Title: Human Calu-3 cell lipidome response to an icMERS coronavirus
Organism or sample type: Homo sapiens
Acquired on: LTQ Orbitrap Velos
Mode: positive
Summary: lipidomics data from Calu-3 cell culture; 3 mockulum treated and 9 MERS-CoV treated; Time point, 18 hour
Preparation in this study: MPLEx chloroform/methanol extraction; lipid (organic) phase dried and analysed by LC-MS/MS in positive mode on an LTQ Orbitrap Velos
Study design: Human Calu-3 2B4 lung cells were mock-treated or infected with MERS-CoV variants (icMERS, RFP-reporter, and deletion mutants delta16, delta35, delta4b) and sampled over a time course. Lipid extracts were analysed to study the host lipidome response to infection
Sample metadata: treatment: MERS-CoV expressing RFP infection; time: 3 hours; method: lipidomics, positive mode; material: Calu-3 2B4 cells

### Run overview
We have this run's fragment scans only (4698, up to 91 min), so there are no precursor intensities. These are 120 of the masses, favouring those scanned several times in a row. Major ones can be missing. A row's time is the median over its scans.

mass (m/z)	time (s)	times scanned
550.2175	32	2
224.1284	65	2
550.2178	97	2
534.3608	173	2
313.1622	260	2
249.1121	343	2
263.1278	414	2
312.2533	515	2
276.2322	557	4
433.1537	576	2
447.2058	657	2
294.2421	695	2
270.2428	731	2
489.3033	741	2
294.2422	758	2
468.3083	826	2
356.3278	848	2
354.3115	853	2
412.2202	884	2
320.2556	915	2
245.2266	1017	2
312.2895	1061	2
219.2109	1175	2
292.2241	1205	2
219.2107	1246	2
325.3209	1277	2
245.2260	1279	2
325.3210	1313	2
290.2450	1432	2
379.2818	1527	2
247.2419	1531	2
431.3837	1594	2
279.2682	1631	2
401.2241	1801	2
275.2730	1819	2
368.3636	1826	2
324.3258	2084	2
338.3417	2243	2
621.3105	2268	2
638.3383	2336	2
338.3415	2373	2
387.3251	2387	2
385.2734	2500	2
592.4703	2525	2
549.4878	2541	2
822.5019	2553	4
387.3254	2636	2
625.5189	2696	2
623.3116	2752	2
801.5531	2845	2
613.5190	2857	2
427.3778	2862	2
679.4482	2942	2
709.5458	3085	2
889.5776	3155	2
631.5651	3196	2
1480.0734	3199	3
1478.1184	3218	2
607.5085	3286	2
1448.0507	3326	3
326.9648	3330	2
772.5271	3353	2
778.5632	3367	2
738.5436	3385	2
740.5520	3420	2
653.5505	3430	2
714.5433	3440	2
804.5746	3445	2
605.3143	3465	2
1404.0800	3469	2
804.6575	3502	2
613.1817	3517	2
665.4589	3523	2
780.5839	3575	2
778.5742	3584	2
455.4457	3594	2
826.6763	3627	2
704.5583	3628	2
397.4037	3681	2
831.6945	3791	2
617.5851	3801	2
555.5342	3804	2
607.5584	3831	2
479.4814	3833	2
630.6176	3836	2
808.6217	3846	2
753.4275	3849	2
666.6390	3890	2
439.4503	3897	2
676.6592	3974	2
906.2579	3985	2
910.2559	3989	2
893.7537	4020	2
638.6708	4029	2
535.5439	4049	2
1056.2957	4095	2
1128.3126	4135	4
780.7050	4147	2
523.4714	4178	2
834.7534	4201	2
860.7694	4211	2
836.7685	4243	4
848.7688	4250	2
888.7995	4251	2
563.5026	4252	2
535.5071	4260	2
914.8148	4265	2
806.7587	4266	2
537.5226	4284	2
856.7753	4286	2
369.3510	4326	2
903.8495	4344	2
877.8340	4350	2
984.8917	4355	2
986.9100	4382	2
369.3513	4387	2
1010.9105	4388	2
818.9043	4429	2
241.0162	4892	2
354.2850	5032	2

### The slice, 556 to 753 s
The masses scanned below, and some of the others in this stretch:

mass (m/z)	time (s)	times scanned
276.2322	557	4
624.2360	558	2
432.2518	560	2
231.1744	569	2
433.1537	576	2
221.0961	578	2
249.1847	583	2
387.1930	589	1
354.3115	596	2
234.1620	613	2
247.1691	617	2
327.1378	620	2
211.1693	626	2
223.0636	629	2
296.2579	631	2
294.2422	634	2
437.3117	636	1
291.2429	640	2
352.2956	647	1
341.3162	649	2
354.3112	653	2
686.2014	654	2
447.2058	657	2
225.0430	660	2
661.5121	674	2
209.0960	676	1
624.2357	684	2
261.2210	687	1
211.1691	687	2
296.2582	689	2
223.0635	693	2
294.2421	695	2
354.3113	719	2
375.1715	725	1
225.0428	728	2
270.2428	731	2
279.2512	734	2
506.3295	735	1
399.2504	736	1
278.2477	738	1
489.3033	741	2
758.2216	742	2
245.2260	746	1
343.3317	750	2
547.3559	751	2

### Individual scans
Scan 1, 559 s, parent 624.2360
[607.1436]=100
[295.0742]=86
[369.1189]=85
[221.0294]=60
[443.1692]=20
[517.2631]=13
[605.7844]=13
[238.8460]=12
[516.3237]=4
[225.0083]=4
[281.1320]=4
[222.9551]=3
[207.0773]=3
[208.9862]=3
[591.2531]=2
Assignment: Likely siloxane background ion. This scan alone may not settle the call. Estimated probability 0.93.

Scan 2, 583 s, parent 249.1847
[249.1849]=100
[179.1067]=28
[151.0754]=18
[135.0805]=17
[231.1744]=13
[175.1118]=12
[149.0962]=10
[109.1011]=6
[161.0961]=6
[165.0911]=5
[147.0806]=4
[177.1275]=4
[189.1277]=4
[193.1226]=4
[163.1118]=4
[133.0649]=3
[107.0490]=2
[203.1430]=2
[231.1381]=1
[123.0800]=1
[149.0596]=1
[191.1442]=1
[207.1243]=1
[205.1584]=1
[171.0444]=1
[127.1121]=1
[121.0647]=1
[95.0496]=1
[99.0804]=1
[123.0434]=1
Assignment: C16H25O2+; most likely C16H24O2 as [M+H]+. No structure assigned. Estimated probability 0.97.
Peak assignments:
  107.0490 = C7H7O+
  109.1011 = C8H13+
  123.0800 = C8H11O+
  133.0649 = C9H9O+
  135.0805 = C9H11O+
  147.0806 = C10H11O+
  149.0962 = C10H13O+
  151.0754 = C9H11O2+ (loss of C7H14)
  161.0961 = C11H13O+ (loss of C5H12O)
  163.1118 = C11H15O+ (loss of C5H10O)
  165.0911 = C10H13O2+ (loss of C6H12)
  175.1118 = C12H15O+ (loss of C4H10O)
  177.1275 = C12H17O+ (loss of C4H8O)
  179.1067 = C11H15O2+ (loss of C5H10)
  189.1277 = C13H17O+ (loss of C3H8O)
  193.1226 = C12H17O2+ (loss of C4H8)
  203.1430 = C14H19O+ (loss of C2H6O)
  231.1744 = C16H23O+ (loss of H2O)
  249.1849 = C16H25O2+ (precursor)

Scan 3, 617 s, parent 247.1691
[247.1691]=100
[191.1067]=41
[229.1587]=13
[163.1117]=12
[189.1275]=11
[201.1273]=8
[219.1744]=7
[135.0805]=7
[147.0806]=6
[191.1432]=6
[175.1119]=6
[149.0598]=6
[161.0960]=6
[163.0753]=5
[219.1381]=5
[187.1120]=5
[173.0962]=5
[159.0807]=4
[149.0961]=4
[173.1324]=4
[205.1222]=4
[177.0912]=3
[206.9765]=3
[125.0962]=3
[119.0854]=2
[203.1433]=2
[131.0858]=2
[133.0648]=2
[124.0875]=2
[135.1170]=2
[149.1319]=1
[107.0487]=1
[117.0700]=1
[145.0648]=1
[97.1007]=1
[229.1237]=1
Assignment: C16H23O2+; most likely C16H22O2 as [M+H]+. No structure assigned. Estimated probability 0.74.
Peak assignments:
  119.0854 = C9H11+
  125.0962 = C8H13O+
  131.0858 = C10H11+
  133.0648 = C9H9O+
  135.0805 = C9H11O+
  147.0806 = C10H11O+
  149.0598 = C9H9O2+ (loss of C7H14)
  149.0961 = C10H13O+ (loss of C6H10O)
  159.0807 = C11H11O+ (loss of C5H12O)
  161.0960 = C11H13O+ (loss of C5H10O)
  163.0753 = C10H11O2+ (loss of C6H12)
  163.1117 = C11H15O+ (loss of C5H8O)
  173.0962 = C12H13O+ (loss of C4H10O)
  173.1324 = C13H17+ (loss of C3H6O2)
  175.1119 = C12H15O+ (loss of C4H8O)
  177.0912 = C11H13O2+ (loss of C5H10)
  187.1120 = C13H15O+ (loss of C3H8O)
  189.1275 = C13H17O+ (loss of C3H6O)
  191.1067 = C12H15O2+ (loss of C4H8)
  191.1432 = C13H19O+ (loss of C3H4O)
  201.1273 = C14H17O+ (loss of C2H6O)
  203.1433 = C14H19O+ (loss of C2H4O)
  205.1222 = C13H17O2+ (loss of C3H6)
  219.1381 = C14H19O2+ (loss of C2H4)
  219.1744 = C15H23O+ (loss of CO)
  229.1587 = C16H21O+ (loss of H2O)
  247.1691 = C16H23O2+ (precursor)

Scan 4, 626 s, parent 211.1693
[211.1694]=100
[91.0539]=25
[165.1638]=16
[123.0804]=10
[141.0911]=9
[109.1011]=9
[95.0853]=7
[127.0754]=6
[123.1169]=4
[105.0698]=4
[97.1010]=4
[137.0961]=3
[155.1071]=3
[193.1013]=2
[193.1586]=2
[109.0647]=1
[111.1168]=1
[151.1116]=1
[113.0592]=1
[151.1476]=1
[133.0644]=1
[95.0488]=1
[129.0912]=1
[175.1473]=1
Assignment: C13H23O2+; most likely C13H22O2 as [M+H]+. No structure assigned. Estimated probability 0.97.
Ranked candidates for C13H22O2 [M+H]+:
  2-heptyl-3,4-dimethyl-2H-furan-5-one, CCCCCCCC1OC(=O)C(C)=C1C: 0.18
  5-methyl-3-(5-methylheptyl)furan-2(5H)-one, CCC(C)CCCCC1=CC(C)OC1=O: 0.07
  other: 0.75
Peak assignments:
  91.0539 = C7H7+
  95.0853 = C7H11+
  97.1010 = C7H13+
  105.0698 = C8H9+
  109.0647 = C7H9O+
  109.1011 = C8H13+
  111.1168 = C8H15+
  123.0804 = C8H11O+ (loss of C5H12O)
  123.1169 = C9H15+ (loss of C4H8O2)
  127.0754 = C7H11O2+ (loss of C6H12)
  137.0961 = C9H13O+ (loss of C4H10O)
  141.0911 = C8H13O2+ (loss of C5H10)
  155.1071 = C9H15O2+ (loss of C4H8)
  165.1638 = C12H21+ (loss of CH2O2)
  193.1586 = C13H21O+ (loss of H2O)
  211.1694 = C13H23O2+ (precursor)

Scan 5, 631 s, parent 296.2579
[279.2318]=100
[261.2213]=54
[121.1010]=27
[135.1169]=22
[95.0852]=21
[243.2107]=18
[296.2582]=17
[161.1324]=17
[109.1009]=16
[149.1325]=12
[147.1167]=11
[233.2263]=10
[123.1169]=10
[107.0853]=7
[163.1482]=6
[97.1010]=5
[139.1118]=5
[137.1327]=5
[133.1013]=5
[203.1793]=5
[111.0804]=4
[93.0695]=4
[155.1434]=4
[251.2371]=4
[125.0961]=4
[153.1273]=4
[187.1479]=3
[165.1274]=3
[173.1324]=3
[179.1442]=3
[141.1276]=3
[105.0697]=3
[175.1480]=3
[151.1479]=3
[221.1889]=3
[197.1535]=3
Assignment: Ion formula C18H34NO2+; adduct and structure open. Estimated probability 1.00.
Peak assignments:
  93.0695 = C7H9+
  95.0852 = C7H11+
  97.1010 = C7H13+
  107.0853 = C8H11+
  109.1009 = C8H13+
  111.0804 = C7H11O+
  121.1010 = C9H13+
  123.1169 = C9H15+
  125.0961 = C8H13O+
  133.1013 = C10H13+
  135.1169 = C10H15+
  137.1327 = C10H17+
  139.1118 = C9H15O+
  147.1167 = C11H15+
  149.1325 = C11H17+
  155.1434 = C10H19O+
  161.1324 = C12H17+
  163.1482 = C12H19+
  203.1793 = C15H23+
  233.2263 = C17H29+ (loss of CH5NO2)
  243.2107 = C18H27+ (loss of 2 H2O + NH3)
  251.2371 = C17H31O+ (loss of CH3NO)
  261.2213 = C18H29O+ (loss of H2O + NH3)
  279.2318 = C18H31O2+ (loss of NH3)
  296.2582 = C18H34NO2+ (precursor)

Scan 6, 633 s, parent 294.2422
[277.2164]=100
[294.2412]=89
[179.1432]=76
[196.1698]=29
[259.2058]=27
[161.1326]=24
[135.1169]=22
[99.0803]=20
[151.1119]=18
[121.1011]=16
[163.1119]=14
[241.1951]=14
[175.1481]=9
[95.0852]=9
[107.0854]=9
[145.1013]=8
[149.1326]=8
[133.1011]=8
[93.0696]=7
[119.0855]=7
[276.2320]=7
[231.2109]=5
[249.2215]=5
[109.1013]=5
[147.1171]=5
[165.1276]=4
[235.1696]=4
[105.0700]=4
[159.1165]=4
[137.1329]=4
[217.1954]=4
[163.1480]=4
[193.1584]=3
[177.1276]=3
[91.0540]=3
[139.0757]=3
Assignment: Ion formula C18H32NO2+; adduct and structure open. Estimated probability 0.99.
Peak assignments:
  93.0696 = C7H9+
  95.0852 = C7H11+
  99.0803 = C6H11O+
  105.0700 = C8H9+
  107.0854 = C8H11+
  109.1013 = C8H13+
  119.0855 = C9H11+
  121.1011 = C9H13+
  133.1011 = C10H13+
  135.1169 = C10H15+
  145.1013 = C11H13+
  147.1171 = C11H15+
  149.1326 = C11H17+
  151.1119 = C10H15O+
  161.1326 = C12H17+
  163.1119 = C11H15O+
  165.1276 = C11H17O+
  175.1481 = C13H19+
  179.1432 = C12H19O+
  196.1698 = C12H22NO+ (loss of C6H10O)
  231.2109 = C17H27+ (loss of CH5NO2)
  235.1696 = C15H23O2+ (loss of C3H9N)
  241.1951 = C18H25+ (loss of 2 H2O + NH3)
  249.2215 = C17H29O+ (loss of CH3NO)
  259.2058 = C18H27O+ (loss of H2O + NH3)
  276.2320 = C18H30NO+ (loss of H2O)
  277.2164 = C18H29O2+ (loss of NH3)
  294.2412 = C18H32NO2+ (precursor)

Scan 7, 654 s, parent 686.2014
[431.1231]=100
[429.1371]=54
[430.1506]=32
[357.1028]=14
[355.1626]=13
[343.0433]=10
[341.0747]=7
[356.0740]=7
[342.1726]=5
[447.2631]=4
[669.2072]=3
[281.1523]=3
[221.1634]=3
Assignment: Likely siloxane background ion. This scan alone may not settle the call. Estimated probability 0.93.

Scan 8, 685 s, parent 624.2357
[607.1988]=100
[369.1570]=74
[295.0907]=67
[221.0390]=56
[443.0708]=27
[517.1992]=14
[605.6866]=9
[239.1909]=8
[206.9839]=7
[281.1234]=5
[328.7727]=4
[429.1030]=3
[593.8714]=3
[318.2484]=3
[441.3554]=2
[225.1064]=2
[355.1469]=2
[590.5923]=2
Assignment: Likely siloxane background ion. This scan alone may not settle the call. Estimated probability 0.93.

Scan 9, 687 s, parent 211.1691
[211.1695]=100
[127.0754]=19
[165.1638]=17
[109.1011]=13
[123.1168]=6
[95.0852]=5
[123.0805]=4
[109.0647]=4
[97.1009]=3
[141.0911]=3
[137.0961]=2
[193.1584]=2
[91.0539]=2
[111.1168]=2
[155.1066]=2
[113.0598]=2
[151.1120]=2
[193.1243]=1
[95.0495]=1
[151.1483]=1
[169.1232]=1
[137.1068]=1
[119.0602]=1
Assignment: C13H23O2+; most likely C13H22O2 as [M+H]+. No structure assigned. Estimated probability 0.99.
Ranked candidates for C13H22O2 [M+H]+:
  2-heptyl-3,4-dimethyl-2H-furan-5-one, CCCCCCCC1OC(=O)C(C)=C1C: 0.17
  5-methyl-3-(5-methylheptyl)furan-2(5H)-one, CCC(C)CCCCC1=CC(C)OC1=O: 0.04
  3-nonylideneoxolan-2-one, CCCCCCCCC=C1CCOC1=O: 0.03
  other: 0.76
Peak assignments:
  91.0539 = C7H7+
  95.0495 = C6H7O+
  95.0852 = C7H11+
  97.1009 = C7H13+
  109.0647 = C7H9O+
  109.1011 = C8H13+
  111.1168 = C8H15+
  113.0598 = C6H9O2+ (loss of C7H14)
  123.0805 = C8H11O+ (loss of C5H12O)
  123.1168 = C9H15+ (loss of C4H8O2)
  127.0754 = C7H11O2+ (loss of C6H12)
  137.0961 = C9H13O+ (loss of C4H10O)
  141.0911 = C8H13O2+ (loss of C5H10)
  151.1120 = C10H15O+ (loss of C3H8O)
  151.1483 = C11H19+ (loss of C2H4O2)
  155.1066 = C9H15O2+ (loss of C4H8)
  165.1638 = C12H21+ (loss of CH2O2)
  193.1584 = C13H21O+ (loss of H2O)
  211.1695 = C13H23O2+ (precursor)

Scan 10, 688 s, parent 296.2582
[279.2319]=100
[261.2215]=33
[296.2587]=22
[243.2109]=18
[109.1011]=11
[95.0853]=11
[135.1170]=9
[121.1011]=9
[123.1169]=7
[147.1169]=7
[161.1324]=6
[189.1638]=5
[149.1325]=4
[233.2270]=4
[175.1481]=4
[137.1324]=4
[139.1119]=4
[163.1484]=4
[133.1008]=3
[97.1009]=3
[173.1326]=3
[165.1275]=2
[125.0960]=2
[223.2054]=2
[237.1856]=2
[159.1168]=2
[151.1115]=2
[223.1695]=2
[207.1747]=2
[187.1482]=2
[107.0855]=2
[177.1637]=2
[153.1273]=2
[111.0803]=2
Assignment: Ion formula C18H34NO2+; adduct and structure open. Estimated probability 1.00.
Peak assignments:
  95.0853 = C7H11+
  109.1011 = C8H13+
  121.1011 = C9H13+
  123.1169 = C9H15+
  135.1170 = C10H15+
  147.1169 = C11H15+
  149.1325 = C11H17+
  161.1324 = C12H17+
  233.2270 = C17H29+ (loss of CH5NO2)
  243.2109 = C18H27+ (loss of 2 H2O + NH3)
  261.2215 = C18H29O+ (loss of H2O + NH3)
  279.2319 = C18H31O2+ (loss of NH3)
  296.2587 = C18H34NO2+ (precursor)

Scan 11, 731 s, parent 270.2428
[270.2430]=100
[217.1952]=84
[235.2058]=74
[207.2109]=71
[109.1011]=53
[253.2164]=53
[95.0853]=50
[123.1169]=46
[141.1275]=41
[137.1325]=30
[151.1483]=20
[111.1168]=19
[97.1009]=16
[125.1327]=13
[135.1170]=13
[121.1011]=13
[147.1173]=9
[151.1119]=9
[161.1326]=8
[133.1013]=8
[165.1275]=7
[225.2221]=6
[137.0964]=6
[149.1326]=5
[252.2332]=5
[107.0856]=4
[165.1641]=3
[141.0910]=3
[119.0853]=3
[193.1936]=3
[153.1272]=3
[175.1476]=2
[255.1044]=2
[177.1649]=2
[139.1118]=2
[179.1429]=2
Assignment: Ion formula C16H32NO2+; adduct and structure open. Estimated probability 0.99.
Peak assignments:
  95.0853 = C7H11+
  97.1009 = C7H13+
  107.0856 = C8H11+
  109.1011 = C8H13+
  111.1168 = C8H15+
  121.1011 = C9H13+
  123.1169 = C9H15+
  125.1327 = C9H17+
  133.1013 = C10H13+
  135.1170 = C10H15+
  137.0964 = C9H13O+
  137.1325 = C10H17+
  141.1275 = C9H17O+
  147.1173 = C11H15+
  151.1483 = C11H19+
  165.1641 = C12H21+
  207.2109 = C15H27+ (loss of CH5NO2)
  217.1952 = C16H25+ (loss of 2 H2O + NH3)
  225.2221 = C15H29O+ (loss of CH3NO)
  235.2058 = C16H27O+ (loss of H2O + NH3)
  252.2332 = C16H30NO+ (loss of H2O)
  253.2164 = C16H29O2+ (loss of NH3)
  270.2430 = C16H32NO2+ (precursor)

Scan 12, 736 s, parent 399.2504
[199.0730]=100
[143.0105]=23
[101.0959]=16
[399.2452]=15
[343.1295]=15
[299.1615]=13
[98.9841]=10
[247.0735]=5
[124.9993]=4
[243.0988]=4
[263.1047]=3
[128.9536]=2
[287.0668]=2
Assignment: Likely Tri(butoxyethyl)phosphate, CCCCOCCOP(=O)(OCCOCCCC)OCCOCCCC (C18H39O7P, [M+H]+). Estimated probability 0.89. Likely class: Organic phosphoric acids and derivatives.
Ranked candidates for C18H39O7P [M+H]+:
  Tri(butoxyethyl)phosphate, CCCCOCCOP(=O)(OCCOCCCC)OCCOCCCC: 0.89
  other: 0.11
Peak assignments:
  98.9841 = H4O4P+
  101.0959 = C6H13O+ (*CCOCCCC)
  143.0105 = C2H8O5P+
  199.0730 = C6H16O5P+
  299.1615 = C12H28O6P+ (*OP(=O)(OCCOCCCC)OCCOCCCC)

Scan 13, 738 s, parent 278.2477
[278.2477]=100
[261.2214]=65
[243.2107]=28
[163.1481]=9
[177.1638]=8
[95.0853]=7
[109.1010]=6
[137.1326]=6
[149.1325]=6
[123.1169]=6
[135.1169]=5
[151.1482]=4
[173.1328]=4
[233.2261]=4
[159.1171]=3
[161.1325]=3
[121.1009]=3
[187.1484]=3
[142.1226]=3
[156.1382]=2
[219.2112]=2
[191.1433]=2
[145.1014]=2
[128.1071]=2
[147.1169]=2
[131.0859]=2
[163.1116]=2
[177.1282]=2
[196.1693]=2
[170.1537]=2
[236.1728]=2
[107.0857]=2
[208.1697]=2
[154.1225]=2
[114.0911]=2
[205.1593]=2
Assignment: Ion formula C18H32NO+; adduct and structure open. Estimated probability 0.98.
Peak assignments:
  95.0853 = C7H11+
  109.1010 = C8H13+
  121.1009 = C9H13+
  123.1169 = C9H15+
  135.1169 = C10H15+
  137.1326 = C10H17+
  142.1226 = C8H16NO+
  149.1325 = C11H17+
  151.1482 = C11H19+
  161.1325 = C12H17+
  163.1481 = C12H19+
  177.1638 = C13H21+
  233.2261 = C17H29+ (loss of CH3NO)
  243.2107 = C18H27+ (loss of H2O + NH3)
  261.2214 = C18H29O+ (loss of NH3)
  278.2477 = C18H32NO+ (precursor)

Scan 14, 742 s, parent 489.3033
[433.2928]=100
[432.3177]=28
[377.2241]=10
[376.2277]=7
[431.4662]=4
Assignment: Best ion formula, uncertain: C29H44O4P+. The selected precursor is its M+2 isotope peak.

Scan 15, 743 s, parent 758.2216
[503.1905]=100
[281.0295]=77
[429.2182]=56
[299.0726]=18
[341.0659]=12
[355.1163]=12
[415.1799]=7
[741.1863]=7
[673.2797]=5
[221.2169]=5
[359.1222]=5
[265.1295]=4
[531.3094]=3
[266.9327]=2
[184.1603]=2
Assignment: Likely siloxane background ion. This scan alone may not settle the call. Estimated probability 0.93.

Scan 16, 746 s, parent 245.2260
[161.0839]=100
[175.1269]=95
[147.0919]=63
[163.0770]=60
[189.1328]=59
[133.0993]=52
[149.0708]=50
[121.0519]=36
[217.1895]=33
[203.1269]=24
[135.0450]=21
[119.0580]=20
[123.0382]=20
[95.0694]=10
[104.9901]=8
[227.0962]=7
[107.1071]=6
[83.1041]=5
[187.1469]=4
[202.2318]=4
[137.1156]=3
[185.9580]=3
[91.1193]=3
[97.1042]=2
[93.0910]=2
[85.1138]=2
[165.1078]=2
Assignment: Ion formula C18H29+; adduct and structure open. This scan alone may not settle the call. Some main peaks are unassigned, so the spectrum may be mixed.

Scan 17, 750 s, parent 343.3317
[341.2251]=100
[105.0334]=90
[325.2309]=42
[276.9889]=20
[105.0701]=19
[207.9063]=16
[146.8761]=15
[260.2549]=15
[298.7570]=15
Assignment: Best ion formula, uncertain: C20H43N2O2+. This scan alone may not settle the call.

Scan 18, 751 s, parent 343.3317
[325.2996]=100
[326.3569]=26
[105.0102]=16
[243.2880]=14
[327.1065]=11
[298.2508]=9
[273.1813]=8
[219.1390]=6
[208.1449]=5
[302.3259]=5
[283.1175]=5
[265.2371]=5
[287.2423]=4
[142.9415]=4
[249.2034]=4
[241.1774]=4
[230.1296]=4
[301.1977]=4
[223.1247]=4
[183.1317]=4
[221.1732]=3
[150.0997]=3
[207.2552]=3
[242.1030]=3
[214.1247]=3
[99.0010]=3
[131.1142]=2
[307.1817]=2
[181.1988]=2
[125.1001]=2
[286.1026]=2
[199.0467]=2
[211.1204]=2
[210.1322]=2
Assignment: Best ion formula, uncertain: C20H43N2O2+. This scan alone may not settle the call.

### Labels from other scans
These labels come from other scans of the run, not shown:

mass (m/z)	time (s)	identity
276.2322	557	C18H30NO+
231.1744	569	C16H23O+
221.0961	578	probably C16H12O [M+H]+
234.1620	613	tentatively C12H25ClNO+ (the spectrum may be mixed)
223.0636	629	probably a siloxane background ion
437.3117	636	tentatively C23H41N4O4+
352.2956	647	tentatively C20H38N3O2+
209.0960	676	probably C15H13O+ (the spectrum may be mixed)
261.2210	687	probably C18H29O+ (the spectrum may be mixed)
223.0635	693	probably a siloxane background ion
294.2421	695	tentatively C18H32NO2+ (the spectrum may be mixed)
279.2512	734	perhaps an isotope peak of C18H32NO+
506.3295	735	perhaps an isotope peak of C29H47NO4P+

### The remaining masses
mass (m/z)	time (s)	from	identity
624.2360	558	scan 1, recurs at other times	probably a siloxane background ion (perhaps background, or a peak's tail)
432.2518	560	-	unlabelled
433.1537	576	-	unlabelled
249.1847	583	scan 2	probably C16H24O2 [M+H]+
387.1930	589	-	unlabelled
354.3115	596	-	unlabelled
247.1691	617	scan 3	probably C16H22O2 [M+H]+
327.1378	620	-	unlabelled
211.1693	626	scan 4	probably C13H22O2 [M+H]+
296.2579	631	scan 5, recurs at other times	C18H34NO2+ (perhaps background, or a peak's tail)
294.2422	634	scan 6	C18H32NO2+
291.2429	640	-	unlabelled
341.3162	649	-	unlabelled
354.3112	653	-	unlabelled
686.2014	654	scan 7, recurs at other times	probably a siloxane background ion (perhaps background, or a peak's tail)
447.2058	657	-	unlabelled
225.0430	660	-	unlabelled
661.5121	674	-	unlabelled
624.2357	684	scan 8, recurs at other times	probably a siloxane background ion (perhaps background, or a peak's tail)
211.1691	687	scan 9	probably C13H22O2 [M+H]+
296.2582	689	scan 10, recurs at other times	C18H34NO2+ (perhaps background, or a peak's tail)
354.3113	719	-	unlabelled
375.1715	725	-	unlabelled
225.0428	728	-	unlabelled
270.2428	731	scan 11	C16H32NO2+
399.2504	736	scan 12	likely Tri(butoxyethyl)phosphate, C18H39O7P [M+H]+, usually a lab contaminant
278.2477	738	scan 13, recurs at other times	C18H32NO+ (perhaps background, or a peak's tail)
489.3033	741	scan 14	perhaps an isotope peak of C29H44O4P+
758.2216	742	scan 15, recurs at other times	probably a siloxane background ion (perhaps background, or a peak's tail)
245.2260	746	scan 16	probably C18H29+ (the spectrum may be mixed)
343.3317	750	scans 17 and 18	tentatively C20H43N2O2+
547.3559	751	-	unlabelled